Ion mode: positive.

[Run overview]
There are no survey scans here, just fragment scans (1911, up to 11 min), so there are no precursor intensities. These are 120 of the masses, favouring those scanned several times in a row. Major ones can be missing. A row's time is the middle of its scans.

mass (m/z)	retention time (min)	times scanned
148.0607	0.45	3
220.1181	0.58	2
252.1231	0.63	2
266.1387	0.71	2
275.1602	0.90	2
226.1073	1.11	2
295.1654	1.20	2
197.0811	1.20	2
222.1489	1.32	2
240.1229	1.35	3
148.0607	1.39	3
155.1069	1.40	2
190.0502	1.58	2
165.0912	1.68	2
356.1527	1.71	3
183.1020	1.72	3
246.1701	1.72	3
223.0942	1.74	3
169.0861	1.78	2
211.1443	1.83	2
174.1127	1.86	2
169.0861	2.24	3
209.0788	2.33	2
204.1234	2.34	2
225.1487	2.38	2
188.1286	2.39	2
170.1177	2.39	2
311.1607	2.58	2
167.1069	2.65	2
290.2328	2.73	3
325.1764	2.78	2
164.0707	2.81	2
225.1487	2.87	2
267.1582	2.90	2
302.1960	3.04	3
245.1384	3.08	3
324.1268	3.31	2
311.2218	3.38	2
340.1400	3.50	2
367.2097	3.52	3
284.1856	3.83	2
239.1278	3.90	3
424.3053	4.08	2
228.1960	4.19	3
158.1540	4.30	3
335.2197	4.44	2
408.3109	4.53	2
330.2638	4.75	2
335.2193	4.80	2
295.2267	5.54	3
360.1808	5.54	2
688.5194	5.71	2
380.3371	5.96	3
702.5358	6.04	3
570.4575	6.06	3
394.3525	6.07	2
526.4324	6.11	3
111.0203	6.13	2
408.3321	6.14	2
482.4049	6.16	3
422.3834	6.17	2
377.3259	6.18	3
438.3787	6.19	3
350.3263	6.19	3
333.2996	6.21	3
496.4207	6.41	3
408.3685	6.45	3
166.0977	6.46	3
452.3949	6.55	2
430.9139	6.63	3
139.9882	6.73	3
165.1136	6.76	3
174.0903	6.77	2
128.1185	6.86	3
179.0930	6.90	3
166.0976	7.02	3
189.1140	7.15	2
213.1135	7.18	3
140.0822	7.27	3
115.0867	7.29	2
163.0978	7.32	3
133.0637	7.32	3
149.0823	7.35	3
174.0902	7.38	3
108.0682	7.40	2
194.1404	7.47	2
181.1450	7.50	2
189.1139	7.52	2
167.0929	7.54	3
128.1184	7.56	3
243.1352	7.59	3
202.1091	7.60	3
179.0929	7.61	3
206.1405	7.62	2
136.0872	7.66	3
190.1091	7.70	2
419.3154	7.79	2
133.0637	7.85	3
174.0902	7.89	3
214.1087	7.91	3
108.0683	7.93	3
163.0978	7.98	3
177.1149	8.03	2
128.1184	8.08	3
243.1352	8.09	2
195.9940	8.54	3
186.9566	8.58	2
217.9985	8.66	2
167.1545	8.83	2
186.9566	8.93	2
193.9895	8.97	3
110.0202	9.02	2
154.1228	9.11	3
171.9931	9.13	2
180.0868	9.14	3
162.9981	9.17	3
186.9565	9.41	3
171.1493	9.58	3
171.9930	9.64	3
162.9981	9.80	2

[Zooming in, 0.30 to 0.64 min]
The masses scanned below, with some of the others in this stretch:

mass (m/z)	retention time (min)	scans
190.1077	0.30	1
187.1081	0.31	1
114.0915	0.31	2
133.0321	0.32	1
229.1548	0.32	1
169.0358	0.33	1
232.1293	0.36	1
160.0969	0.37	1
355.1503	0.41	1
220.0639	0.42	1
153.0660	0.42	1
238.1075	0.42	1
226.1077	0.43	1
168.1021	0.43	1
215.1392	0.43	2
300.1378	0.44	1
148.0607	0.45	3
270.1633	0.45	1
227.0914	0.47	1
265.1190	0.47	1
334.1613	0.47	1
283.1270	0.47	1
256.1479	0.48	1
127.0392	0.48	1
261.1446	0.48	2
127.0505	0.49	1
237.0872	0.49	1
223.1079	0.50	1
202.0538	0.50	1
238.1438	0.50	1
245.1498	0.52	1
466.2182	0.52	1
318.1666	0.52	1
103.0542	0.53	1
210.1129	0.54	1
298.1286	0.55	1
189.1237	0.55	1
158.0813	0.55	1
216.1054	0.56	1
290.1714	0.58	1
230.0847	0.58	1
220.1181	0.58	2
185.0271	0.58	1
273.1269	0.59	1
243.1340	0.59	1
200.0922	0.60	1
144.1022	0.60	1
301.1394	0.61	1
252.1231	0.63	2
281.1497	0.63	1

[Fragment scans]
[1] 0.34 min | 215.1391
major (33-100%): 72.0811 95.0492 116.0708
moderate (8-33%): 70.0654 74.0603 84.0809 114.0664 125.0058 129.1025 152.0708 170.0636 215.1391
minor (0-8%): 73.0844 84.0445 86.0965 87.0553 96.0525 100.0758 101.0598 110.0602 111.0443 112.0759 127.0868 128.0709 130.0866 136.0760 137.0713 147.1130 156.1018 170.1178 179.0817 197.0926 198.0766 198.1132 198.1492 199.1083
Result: Likely formula C10H18N2O3 ([M+H]+, ion C10H19N2O3+). Class: Carboxylic acids and derivatives.
Peaks:
215.1391 = C10H19N2O3+ (precursor)
199.1083 = C9H15N2O3+ loss of CH4
198.1132 = C10H16NO3+ loss of NH3
152.0708 = C8H10NO2+
136.0760 = C8H10NO+
130.0866 = C6H12NO2+ loss of C4H7NO
129.1025 = C6H13N2O+ loss of C4H6O2
128.0709 = C6H10NO2+ loss of C4H9NO
127.0868 = C6H11N2O+ loss of C4H8O2
116.0708 = C5H10NO2+ loss of C5H9NO
110.0602 = C6H8NO+ loss of C4H11NO2
101.0598 = C5H9O2+ loss of C5H10N2O
95.0492 = C6H7O+ loss of C4H12N2O2
86.0965 = C5H12N+ loss of C5H7NO3
84.0809 = C5H10N+ loss of C5H9NO3
84.0445 = C4H6NO+ loss of C6H13NO2
74.0603 = C3H8NO+ loss of C7H11NO2
72.0811 = C4H10N+ loss of C6H9NO3
70.0654 = C4H8N+ loss of C6H11NO3

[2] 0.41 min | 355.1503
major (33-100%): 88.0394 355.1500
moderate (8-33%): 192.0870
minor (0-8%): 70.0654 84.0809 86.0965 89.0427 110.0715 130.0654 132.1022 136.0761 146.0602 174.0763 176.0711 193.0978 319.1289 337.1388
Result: Likely formula C16H22N2O7 ([M+H]+, ion C16H23N2O7+).
Peaks:
355.1500 = C16H23N2O7+ (precursor)
337.1388 = C16H21N2O6+ loss of H2O
193.0978 = C10H13N2O2+ loss of C6H10O5
192.0870 = C7H14NO5+ loss of C9H9NO2
146.0602 = C9H8NO+
130.0654 = C9H8N+
88.0394 = C3H6NO2+

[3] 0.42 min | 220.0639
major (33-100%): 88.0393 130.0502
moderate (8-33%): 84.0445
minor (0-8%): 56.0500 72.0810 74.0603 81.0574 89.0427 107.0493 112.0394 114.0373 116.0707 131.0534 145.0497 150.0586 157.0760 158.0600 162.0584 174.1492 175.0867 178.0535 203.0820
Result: Likely formula C8H13NO4S ([M+H]+, ion C8H14NO4S+). Class: Carboxylic acids and derivatives.
Peaks:
162.0584 = C6H12NO2S+ loss of C2H2O2
145.0497 = C6H9O4+ loss of C2H5NS
130.0502 = C5H8NO3+ loss of C3H6OS
112.0394 = C5H6NO2+ loss of C3H8O2S
88.0393 = C3H6NO2+ loss of C5H8O2S
84.0445 = C4H6NO+ loss of C4H8O3S
74.0603 = C3H8NO+ loss of C5H6O3S
Structure candidates for C8H13NO4S [M+H]+, most likely first:
N-acetyl-S-(1Z)-propenyl-cysteine-sulfoxide, CC=CS(=O)CC(NC(C)=O)C(=O)O 0.19
not listed 0.81

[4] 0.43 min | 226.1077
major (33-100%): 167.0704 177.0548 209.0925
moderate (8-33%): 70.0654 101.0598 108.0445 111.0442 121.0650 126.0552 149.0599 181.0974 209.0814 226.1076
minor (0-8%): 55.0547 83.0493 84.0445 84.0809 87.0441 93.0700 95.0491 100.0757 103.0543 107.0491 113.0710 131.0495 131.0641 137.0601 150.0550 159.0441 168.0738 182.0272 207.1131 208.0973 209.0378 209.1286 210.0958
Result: Likely formula C11H15NO4 ([M+H]+, ion C11H16NO4+).
Peaks:
226.1076 = C11H16NO4+ (precursor)
209.0814 = C11H13O4+ loss of NH3
208.0973 = C11H14NO3+ loss of H2O
177.0548 = C10H9O3+
167.0704 = C9H11O3+ loss of C2H5NO
159.0441 = C10H7O2+
149.0599 = C9H9O2+ loss of C2H7NO2
137.0601 = C8H9O2+ loss of C3H7NO2
131.0495 = C9H7O+
126.0552 = C6H8NO2+ loss of C5H8O2
121.0650 = C8H9O+ loss of C3H7NO3
111.0442 = C6H7O2+ loss of C5H9NO2
108.0445 = C6H6NO+ loss of C5H10O3
101.0598 = C5H9O2+ loss of C6H7NO2
84.0445 = C4H6NO+ loss of C7H10O3
70.0654 = C4H8N+ loss of C7H8O4
55.0547 = C4H7+ loss of C7H9NO4

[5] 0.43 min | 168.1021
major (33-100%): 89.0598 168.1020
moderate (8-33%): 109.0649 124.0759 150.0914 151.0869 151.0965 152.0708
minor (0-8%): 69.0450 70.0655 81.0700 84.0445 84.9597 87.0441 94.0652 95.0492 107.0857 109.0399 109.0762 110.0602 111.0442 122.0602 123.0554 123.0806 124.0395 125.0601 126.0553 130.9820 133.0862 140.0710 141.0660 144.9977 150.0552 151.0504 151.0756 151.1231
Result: Composition C9H14NO2+; not identified further.
Peaks:
168.1020 = C9H14NO2+ (precursor)
152.0708 = C8H10NO2+ loss of CH4
151.0756 = C9H11O2+ loss of NH3
150.0914 = C9H12NO+ loss of H2O
140.0710 = C7H10NO2+ loss of C2H4
126.0553 = C6H8NO2+ loss of C3H6
125.0601 = C7H9O2+ loss of C2H5N
124.0759 = C7H10NO+ loss of C2H4O
124.0395 = C6H6NO2+ loss of C3H8
123.0806 = C8H11O+ loss of CH3NO
122.0602 = C7H8NO+ loss of C2H6O
111.0442 = C6H7O2+ loss of C3H7N
110.0602 = C6H8NO+ loss of C3H6O
109.0649 = C7H9O+ loss of C2H5NO
107.0857 = C8H11+ loss of CH3NO2
95.0492 = C6H7O+ loss of C3H7NO
94.0652 = C6H8N+ loss of C3H6O2
87.0441 = C4H7O2+ loss of C5H7N
84.0445 = C4H6NO+ loss of C5H8O
81.0700 = C6H9+ loss of C3H5NO2
70.0655 = C4H8N+ loss of C5H6O2

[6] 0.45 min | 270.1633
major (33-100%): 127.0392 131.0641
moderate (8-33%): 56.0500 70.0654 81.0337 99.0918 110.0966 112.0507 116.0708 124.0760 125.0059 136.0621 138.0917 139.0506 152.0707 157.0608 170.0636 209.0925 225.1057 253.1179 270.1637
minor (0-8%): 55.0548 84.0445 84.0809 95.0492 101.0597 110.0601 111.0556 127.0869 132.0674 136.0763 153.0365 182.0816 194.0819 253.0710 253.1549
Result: Likely formula C13H23N3OS ([M+H]+, ion C13H24N3OS+). Class: Organonitrogen compounds.
Peaks:
270.1637 = C13H24N3OS+ (precursor)
225.1057 = C11H17N2OS+ loss of C2H7N
170.0636 = C8H12NOS+ loss of C5H12N2
153.0365 = C8H9OS+ loss of C5H15N3
138.0917 = C8H12NO+ loss of C5H12N2S
136.0763 = C8H10NO+ loss of C5H14N2S
131.0641 = C5H11N2S+ loss of C8H13NO
127.0869 = C6H11N2O+ loss of C7H13NS
125.0059 = C6H5OS+ loss of C7H19N3
124.0760 = C7H10NO+ loss of C6H14N2S
112.0507 = C4H6N3O+ loss of C9H18S
111.0556 = C5H7N2O+ loss of C8H17NS
110.0966 = C7H12N+ loss of C6H12N2OS
110.0601 = C6H8NO+ loss of C7H16N2S
99.0918 = C5H11N2+ loss of C8H13NOS
95.0492 = C6H7O+ loss of C7H17N3S
84.0809 = C5H10N+ loss of C8H14N2OS
84.0445 = C4H6NO+ loss of C9H18N2S
81.0337 = C5H5O+ loss of C8H19N3S
70.0654 = C4H8N+
56.0500 = C3H6N+
55.0548 = C4H7+
Structure candidates for C13H23N3OS [M+H]+, most likely first:
C=C(NC)NCCSCc1ccc(CN(C)C)o1 0.53
not listed 0.47

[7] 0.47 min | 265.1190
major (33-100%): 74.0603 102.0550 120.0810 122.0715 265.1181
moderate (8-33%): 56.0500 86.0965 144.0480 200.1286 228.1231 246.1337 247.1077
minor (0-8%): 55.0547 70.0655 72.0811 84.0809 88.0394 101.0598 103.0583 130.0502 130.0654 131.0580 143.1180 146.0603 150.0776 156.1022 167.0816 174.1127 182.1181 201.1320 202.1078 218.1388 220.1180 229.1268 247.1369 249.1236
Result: Tentative composition C13H17N2O4+.
Peaks:
265.1181 = C13H17N2O4+ (precursor)
247.1077 = C13H15N2O3+ loss of H2O
146.0603 = C9H8NO+ loss of C4H9NO3
130.0502 = C5H8NO3+ loss of C8H9NO
120.0810 = C8H10N+ loss of C5H7NO4
102.0550 = C4H8NO2+ loss of C9H9NO2
101.0598 = C5H9O2+ loss of C8H8N2O2
88.0394 = C3H6NO2+ loss of C10H11NO2
86.0965 = C5H12N+ loss of C8H5NO4
84.0809 = C5H10N+ loss of C8H7NO4
74.0603 = C3H8NO+ loss of C10H9NO3
56.0500 = C3H6N+

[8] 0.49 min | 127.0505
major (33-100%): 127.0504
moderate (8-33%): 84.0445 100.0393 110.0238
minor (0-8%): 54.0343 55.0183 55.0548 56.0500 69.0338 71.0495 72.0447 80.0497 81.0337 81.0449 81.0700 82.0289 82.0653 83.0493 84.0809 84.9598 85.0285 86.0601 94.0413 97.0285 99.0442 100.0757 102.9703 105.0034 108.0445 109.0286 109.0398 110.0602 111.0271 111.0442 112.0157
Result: Composition C5H7N2O2+; not identified further. Class: Diazines.
Peaks:
127.0504 = C5H7N2O2+ (precursor)
110.0238 = C5H4NO2+ loss of NH3
109.0398 = C5H5N2O+ loss of H2O
100.0393 = C4H6NO2+ loss of HCN
84.0445 = C4H6NO+ loss of HNCO
82.0289 = C4H4NO+ loss of CH3NO
81.0449 = C4H5N2+ loss of CH2O2
72.0447 = C3H6NO+ loss of C2HNO
69.0338 = C4H5O+ loss of CH2N2O
56.0500 = C3H6N+ loss of C2HNO2
55.0183 = C3H3O+ loss of C2H4N2O

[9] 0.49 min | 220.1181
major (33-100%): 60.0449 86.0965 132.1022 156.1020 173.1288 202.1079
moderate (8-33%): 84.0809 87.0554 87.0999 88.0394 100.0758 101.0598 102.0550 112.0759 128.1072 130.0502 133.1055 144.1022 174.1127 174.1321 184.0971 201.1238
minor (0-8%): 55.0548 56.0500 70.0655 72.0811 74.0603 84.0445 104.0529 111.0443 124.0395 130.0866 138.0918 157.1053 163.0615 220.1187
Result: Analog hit: Ser-Ile | CCC(C)C(NC(=O)C(N)CO)C(=O)O | [M+H]+ | delta +0.9840 | +O -HN. Ion C9H18NO5+, neutral C9H17NO5. Likely change: NH replaced by O (such as amide to acid). Treat the relationship as a lead only.
Peaks:
220.1187 = C9H18NO5+ (precursor)
202.1079 = C9H16NO4+ loss of H2O
174.1127 = C8H16NO3+ loss of CH2O2
156.1020 = C8H14NO2+ loss of CH2O2 + H2O
144.1022 = C7H14NO2+ loss of C2H4O3
132.1022 = C6H14NO2+ loss of C3H4O3
130.0866 = C6H12NO2+ loss of C3H6O3
130.0502 = C5H8NO3+ loss of C4H10O2
128.1072 = C7H14NO+ loss of C2H4O4
102.0550 = C4H8NO2+ loss of C5H10O3
101.0598 = C5H9O2+ loss of C4H9NO3
100.0758 = C5H10NO+ loss of C4H8O4
88.0394 = C3H6NO2+ loss of C6H12O3
86.0965 = C5H12N+ loss of C4H6O5
84.0809 = C5H10N+ loss of C4H8O5
84.0445 = C4H6NO+ loss of C5H12O4
74.0603 = C3H8NO+ loss of C6H10O4
72.0811 = C4H10N+ loss of C5H8O5
70.0655 = C4H8N+ loss of C5H10O5
60.0449 = C2H6NO+ loss of C7H12O4
56.0500 = C3H6N+ loss of C6H12O5
55.0548 = C4H7+ loss of C5H11NO5

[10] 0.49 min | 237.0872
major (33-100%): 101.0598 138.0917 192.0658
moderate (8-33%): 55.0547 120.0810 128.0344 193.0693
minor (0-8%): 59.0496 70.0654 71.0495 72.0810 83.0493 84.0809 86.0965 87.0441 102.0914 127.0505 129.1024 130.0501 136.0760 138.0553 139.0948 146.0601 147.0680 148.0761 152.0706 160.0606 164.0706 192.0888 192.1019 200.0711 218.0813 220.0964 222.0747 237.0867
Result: Composition C11H13N2O4+; not identified further.
Peaks:
237.0867 = C11H13N2O4+ (precursor)
192.0658 = C10H10NO3+ loss of CH3NO
160.0606 = C6H10NO4+ loss of C5H3N
152.0706 = C8H10NO2+ loss of C3H3NO2
148.0761 = C9H10NO+ loss of C2H3NO3
138.0917 = C8H12NO+ loss of C3HNO3
138.0553 = C7H8NO2+ loss of C4H5NO2
136.0760 = C8H10NO+ loss of C3H3NO3
128.0344 = C5H6NO3+ loss of C6H7NO
127.0505 = C5H7N2O2+ loss of C6H6O2
120.0810 = C8H10N+ loss of C3H3NO4
101.0598 = C5H9O2+ loss of C6H4N2O2
87.0441 = C4H7O2+ loss of C7H6N2O2
84.0809 = C5H10N+ loss of C6H3NO4
83.0493 = C5H7O+ loss of C6H6N2O3
70.0654 = C4H8N+ loss of C7H5NO4
59.0496 = C3H7O+ loss of C8H6N2O3
55.0547 = C4H7+ loss of C7H6N2O4

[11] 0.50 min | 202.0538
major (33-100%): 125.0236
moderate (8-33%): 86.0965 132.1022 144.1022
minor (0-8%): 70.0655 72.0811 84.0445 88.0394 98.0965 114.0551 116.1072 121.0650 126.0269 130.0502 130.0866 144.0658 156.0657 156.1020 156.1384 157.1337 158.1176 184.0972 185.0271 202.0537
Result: By mass alone: 125.0236 C6H5O3+, 98.0965 C6H12N+. Formula candidates: C8H12NO3S+, score 0.45. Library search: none.

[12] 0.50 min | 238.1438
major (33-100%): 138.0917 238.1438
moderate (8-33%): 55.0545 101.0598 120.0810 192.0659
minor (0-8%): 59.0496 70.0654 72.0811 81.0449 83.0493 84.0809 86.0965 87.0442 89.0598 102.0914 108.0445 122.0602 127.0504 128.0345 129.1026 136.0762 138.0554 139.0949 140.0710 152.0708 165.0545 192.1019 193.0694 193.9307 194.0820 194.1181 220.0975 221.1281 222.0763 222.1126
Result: Likely formula C13H19NO3 ([M+H]+, ion C13H20NO3+).
Peaks:
238.1438 = C13H20NO3+ (precursor)
222.1126 = C12H16NO3+ loss of CH4
194.1181 = C11H16NO2+ loss of C2H4O
192.1019 = C11H14NO2+ loss of C2H6O
152.0708 = C8H10NO2+ loss of C5H10O
138.0917 = C8H12NO+ loss of C5H8O2
138.0554 = C7H8NO2+ loss of C6H12O
136.0762 = C8H10NO+ loss of C5H10O2
122.0602 = C7H8NO+ loss of C6H12O2
120.0810 = C8H10N+ loss of C5H10O3
102.0914 = C5H12NO+ loss of C8H8O2
101.0598 = C5H9O2+ loss of C8H11NO
87.0442 = C4H7O2+ loss of C9H13NO
84.0809 = C5H10N+ loss of C8H10O3
83.0493 = C5H7O+ loss of C8H13NO2
59.0496 = C3H7O+ loss of C10H13NO2
55.0545 = C4H7+ loss of C9H13NO3

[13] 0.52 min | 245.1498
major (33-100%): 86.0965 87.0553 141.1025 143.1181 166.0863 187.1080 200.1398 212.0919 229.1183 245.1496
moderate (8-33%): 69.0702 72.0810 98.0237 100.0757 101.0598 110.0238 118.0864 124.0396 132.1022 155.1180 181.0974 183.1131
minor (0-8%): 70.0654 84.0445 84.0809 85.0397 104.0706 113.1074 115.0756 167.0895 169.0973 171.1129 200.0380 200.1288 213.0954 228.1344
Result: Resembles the [M+H]+ spectrum of Asparaginyl-Isoleucine (CCC(C)C(NC(=O)C(N)CC(N)=O)C(=O)O, m/z 246.1448); the precursor differs by +CH -N. Formula C11H20N2O4, [M+H]+. The scaffold is a hypothesis.
Peaks:
245.1496 = C11H21N2O4+ (precursor)
229.1183 = C10H17N2O4+ loss of CH4
200.1288 = C10H18NO3+ loss of CH3NO
187.1080 = C8H15N2O3+ loss of C3H6O
183.1131 = C9H15N2O2+ loss of C2H6O2
171.1129 = C8H15N2O2+ loss of C3H6O2
169.0973 = C8H13N2O2+ loss of C3H8O2
166.0863 = C9H12NO2+
155.1180 = C8H15N2O+ loss of C3H6O3
143.1181 = C7H15N2O+ loss of C4H6O3
141.1025 = C7H13N2O+ loss of C4H8O3
132.1022 = C6H14NO2+ loss of C5H7NO2
118.0864 = C5H12NO2+ loss of C6H9NO2
115.0756 = C6H11O2+ loss of C5H10N2O2
113.1074 = C6H13N2+ loss of C5H8O4
110.0238 = C5H4NO2+
87.0553 = C3H7N2O+ loss of C8H14O3
86.0965 = C5H12N+ loss of C6H9NO4

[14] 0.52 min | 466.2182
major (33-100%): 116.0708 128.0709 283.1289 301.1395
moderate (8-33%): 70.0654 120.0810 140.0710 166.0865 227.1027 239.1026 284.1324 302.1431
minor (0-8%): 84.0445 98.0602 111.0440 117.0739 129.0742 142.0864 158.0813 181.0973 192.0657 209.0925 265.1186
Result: Formula candidates: C22H32N3O8+, score 0.61. If right, neutral C22H31N3O8, [M+H]+. Under C22H32N3O8+: assigned ions: 301.1395 C13H21N2O6+, 283.1289 C13H19N2O5+, 239.1026 C11H15N2O4+, 227.1027 C10H15N2O4+, 209.0925 C10H13N2O3+, 181.0973 C9H13N2O2+, 166.0865 C9H12NO2+, 158.0813 C7H12NO3+, 140.0710 C7H10NO2+, 128.0709 C6H10NO2+, 120.0810 C8H10N+, 116.0708 C5H10NO2+, 98.0602 C5H8NO+, 84.0445 C4H6NO+, 70.0654 C4H8N+. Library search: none.

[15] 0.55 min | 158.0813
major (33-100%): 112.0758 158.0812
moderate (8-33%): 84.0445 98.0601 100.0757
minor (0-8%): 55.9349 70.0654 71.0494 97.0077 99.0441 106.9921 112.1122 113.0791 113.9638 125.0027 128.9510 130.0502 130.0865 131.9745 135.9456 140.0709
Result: Likely formula C7H11NO3 ([M+H]+, ion C7H12NO3+).
Peaks:
158.0812 = C7H12NO3+ (precursor)
140.0709 = C7H10NO2+ loss of H2O
130.0865 = C6H12NO2+ loss of CO
112.0758 = C6H10NO+ loss of CH2O2
100.0757 = C5H10NO+ loss of C2H2O2
98.0601 = C5H8NO+ loss of C2H4O2
84.0445 = C4H6NO+ loss of C3H6O2
70.0654 = C4H8N+ loss of C3H4O3
Structure candidates for C7H11NO3 [M+H]+, most likely first:
1-ethyl-5-oxopyrrolidine-2-carboxylic acid, CCN1C(=O)CCC1C(=O)O 0.16
N-acetylproline, CC(=O)N1CCCC1C(=O)O 0.03
not listed 0.81

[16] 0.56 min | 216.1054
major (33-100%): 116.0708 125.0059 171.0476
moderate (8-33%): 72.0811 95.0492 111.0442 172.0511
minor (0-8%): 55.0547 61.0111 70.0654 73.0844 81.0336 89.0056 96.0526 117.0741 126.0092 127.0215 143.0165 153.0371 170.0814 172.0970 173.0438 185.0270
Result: Likely formula C10H17NO2S ([M+H]+, ion C10H18NO2S+).
Peaks:
171.0476 = C8H11O2S+ loss of C2H7N
116.0708 = C5H10NO2+ loss of C5H8S
111.0442 = C6H7O2+ loss of C4H11NS
95.0492 = C6H7O+ loss of C4H11NOS
89.0056 = C3H5OS+ loss of C7H13NO
72.0811 = C4H10N+ loss of C6H8O2S
70.0654 = C4H8N+ loss of C6H10O2S
Structure candidates for C10H17NO2S [M+H]+, most likely first:
CN(C)Cc1ccc(CSCCO)o1 0.30
2-[[5-(ethylaminomethyl)furan-2-yl]methylsulfanyl]ethanol, CCNCc1ccc(CSCCO)o1 0.13
not listed 0.57

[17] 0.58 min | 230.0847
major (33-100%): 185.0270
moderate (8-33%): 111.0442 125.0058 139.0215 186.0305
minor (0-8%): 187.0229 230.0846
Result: Tentative composition C10H16NO3S+.
Peaks:
230.0846 = C10H16NO3S+ (precursor)
185.0270 = C8H9O3S+ loss of C2H7N
139.0215 = C7H7OS+ loss of C3H9NO2
125.0058 = C6H5OS+ loss of C4H11NO2
111.0442 = C6H7O2+ loss of C4H9NOS

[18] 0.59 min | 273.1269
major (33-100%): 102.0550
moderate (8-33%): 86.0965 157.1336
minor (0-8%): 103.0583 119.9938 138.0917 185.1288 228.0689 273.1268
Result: Ion C12H21N2O3S+; neutral C12H20N2O3S, RDBE 4; structure open.
Peaks:
273.1268 = C12H21N2O3S+ (precursor)
228.0689 = C10H14NO3S+ loss of C2H7N
185.1288 = C9H17N2O2+ loss of C3H4OS
157.1336 = C8H17N2O+ loss of C4H4O2S
102.0550 = C4H8NO2+ loss of C8H13NOS
86.0965 = C5H12N+ loss of C7H9NO3S

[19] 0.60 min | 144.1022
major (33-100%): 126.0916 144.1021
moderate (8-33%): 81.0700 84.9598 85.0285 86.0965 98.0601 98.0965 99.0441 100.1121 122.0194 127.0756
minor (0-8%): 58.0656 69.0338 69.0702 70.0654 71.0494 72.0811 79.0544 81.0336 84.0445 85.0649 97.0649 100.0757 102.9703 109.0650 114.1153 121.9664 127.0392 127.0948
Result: Composition C7H14NO2+; not identified further.
Peaks:
144.1021 = C7H14NO2+ (precursor)
127.0756 = C7H11O2+ loss of NH3
126.0916 = C7H12NO+ loss of H2O
100.1121 = C6H14N+ loss of CO2
99.0441 = C5H7O2+ loss of C2H7N
98.0965 = C6H12N+ loss of CH2O2
98.0601 = C5H8NO+ loss of C2H6O
86.0965 = C5H12N+ loss of C2H2O2
85.0649 = C5H9O+ loss of C2H5NO
85.0285 = C4H5O2+ loss of C3H9N
81.0700 = C6H9+ loss of CH5NO2
71.0494 = C4H7O+ loss of C3H7NO

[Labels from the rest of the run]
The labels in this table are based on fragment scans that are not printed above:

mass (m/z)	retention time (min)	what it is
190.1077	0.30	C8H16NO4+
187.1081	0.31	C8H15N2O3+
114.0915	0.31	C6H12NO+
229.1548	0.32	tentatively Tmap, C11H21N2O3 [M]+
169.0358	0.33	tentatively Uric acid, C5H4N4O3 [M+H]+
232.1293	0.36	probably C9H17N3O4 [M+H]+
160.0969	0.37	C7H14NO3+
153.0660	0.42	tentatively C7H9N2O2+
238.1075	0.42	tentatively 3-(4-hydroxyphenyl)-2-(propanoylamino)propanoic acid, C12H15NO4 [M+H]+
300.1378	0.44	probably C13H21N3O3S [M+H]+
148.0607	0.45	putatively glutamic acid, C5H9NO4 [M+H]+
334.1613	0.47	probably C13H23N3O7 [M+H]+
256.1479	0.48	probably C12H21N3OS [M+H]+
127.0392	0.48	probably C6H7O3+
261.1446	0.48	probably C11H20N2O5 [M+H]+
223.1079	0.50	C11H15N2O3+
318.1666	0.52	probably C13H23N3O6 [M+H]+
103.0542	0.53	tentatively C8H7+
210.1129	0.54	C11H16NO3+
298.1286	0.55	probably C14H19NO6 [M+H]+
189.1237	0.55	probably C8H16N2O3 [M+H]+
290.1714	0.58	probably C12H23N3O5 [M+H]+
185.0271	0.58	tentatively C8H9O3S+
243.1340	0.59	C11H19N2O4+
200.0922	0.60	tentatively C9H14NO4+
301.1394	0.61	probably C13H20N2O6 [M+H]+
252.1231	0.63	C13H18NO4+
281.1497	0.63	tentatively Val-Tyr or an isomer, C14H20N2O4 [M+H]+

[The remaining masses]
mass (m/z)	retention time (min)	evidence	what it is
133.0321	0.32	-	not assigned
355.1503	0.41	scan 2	probably C16H22N2O7 [M+H]+
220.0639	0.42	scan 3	probably C8H13NO4S [M+H]+
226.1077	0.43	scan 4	probably C11H15NO4 [M+H]+
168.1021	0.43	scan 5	C9H14NO2+
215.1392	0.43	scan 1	probably C10H18N2O3 [M+H]+
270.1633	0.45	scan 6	probably C13H23N3OS [M+H]+
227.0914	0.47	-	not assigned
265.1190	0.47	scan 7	tentatively C13H17N2O4+
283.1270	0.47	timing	probably [M+Na]+ of the molecule that gives 261.1446 (C11H20N2O5)
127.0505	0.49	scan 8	C5H7N2O2+
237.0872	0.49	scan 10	C11H13N2O4+
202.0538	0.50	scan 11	not assigned
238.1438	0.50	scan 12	probably C13H19NO3 [M+H]+
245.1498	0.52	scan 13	probably C11H20N2O4 [M+H]+
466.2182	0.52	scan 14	not assigned
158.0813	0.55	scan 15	probably C7H11NO3 [M+H]+
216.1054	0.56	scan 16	probably C10H17NO2S [M+H]+
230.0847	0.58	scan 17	tentatively C10H16NO3S+
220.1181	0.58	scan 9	probably C9H17NO5 [M+H]+
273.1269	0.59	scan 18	C12H21N2O3S+
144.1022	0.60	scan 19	C7H14NO2+

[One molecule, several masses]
- At 0.48 min, 2 masses probably come from one molecule, C11H20N2O5: 261.1446 [M+H]+ and 283.1270 [M+Na]+.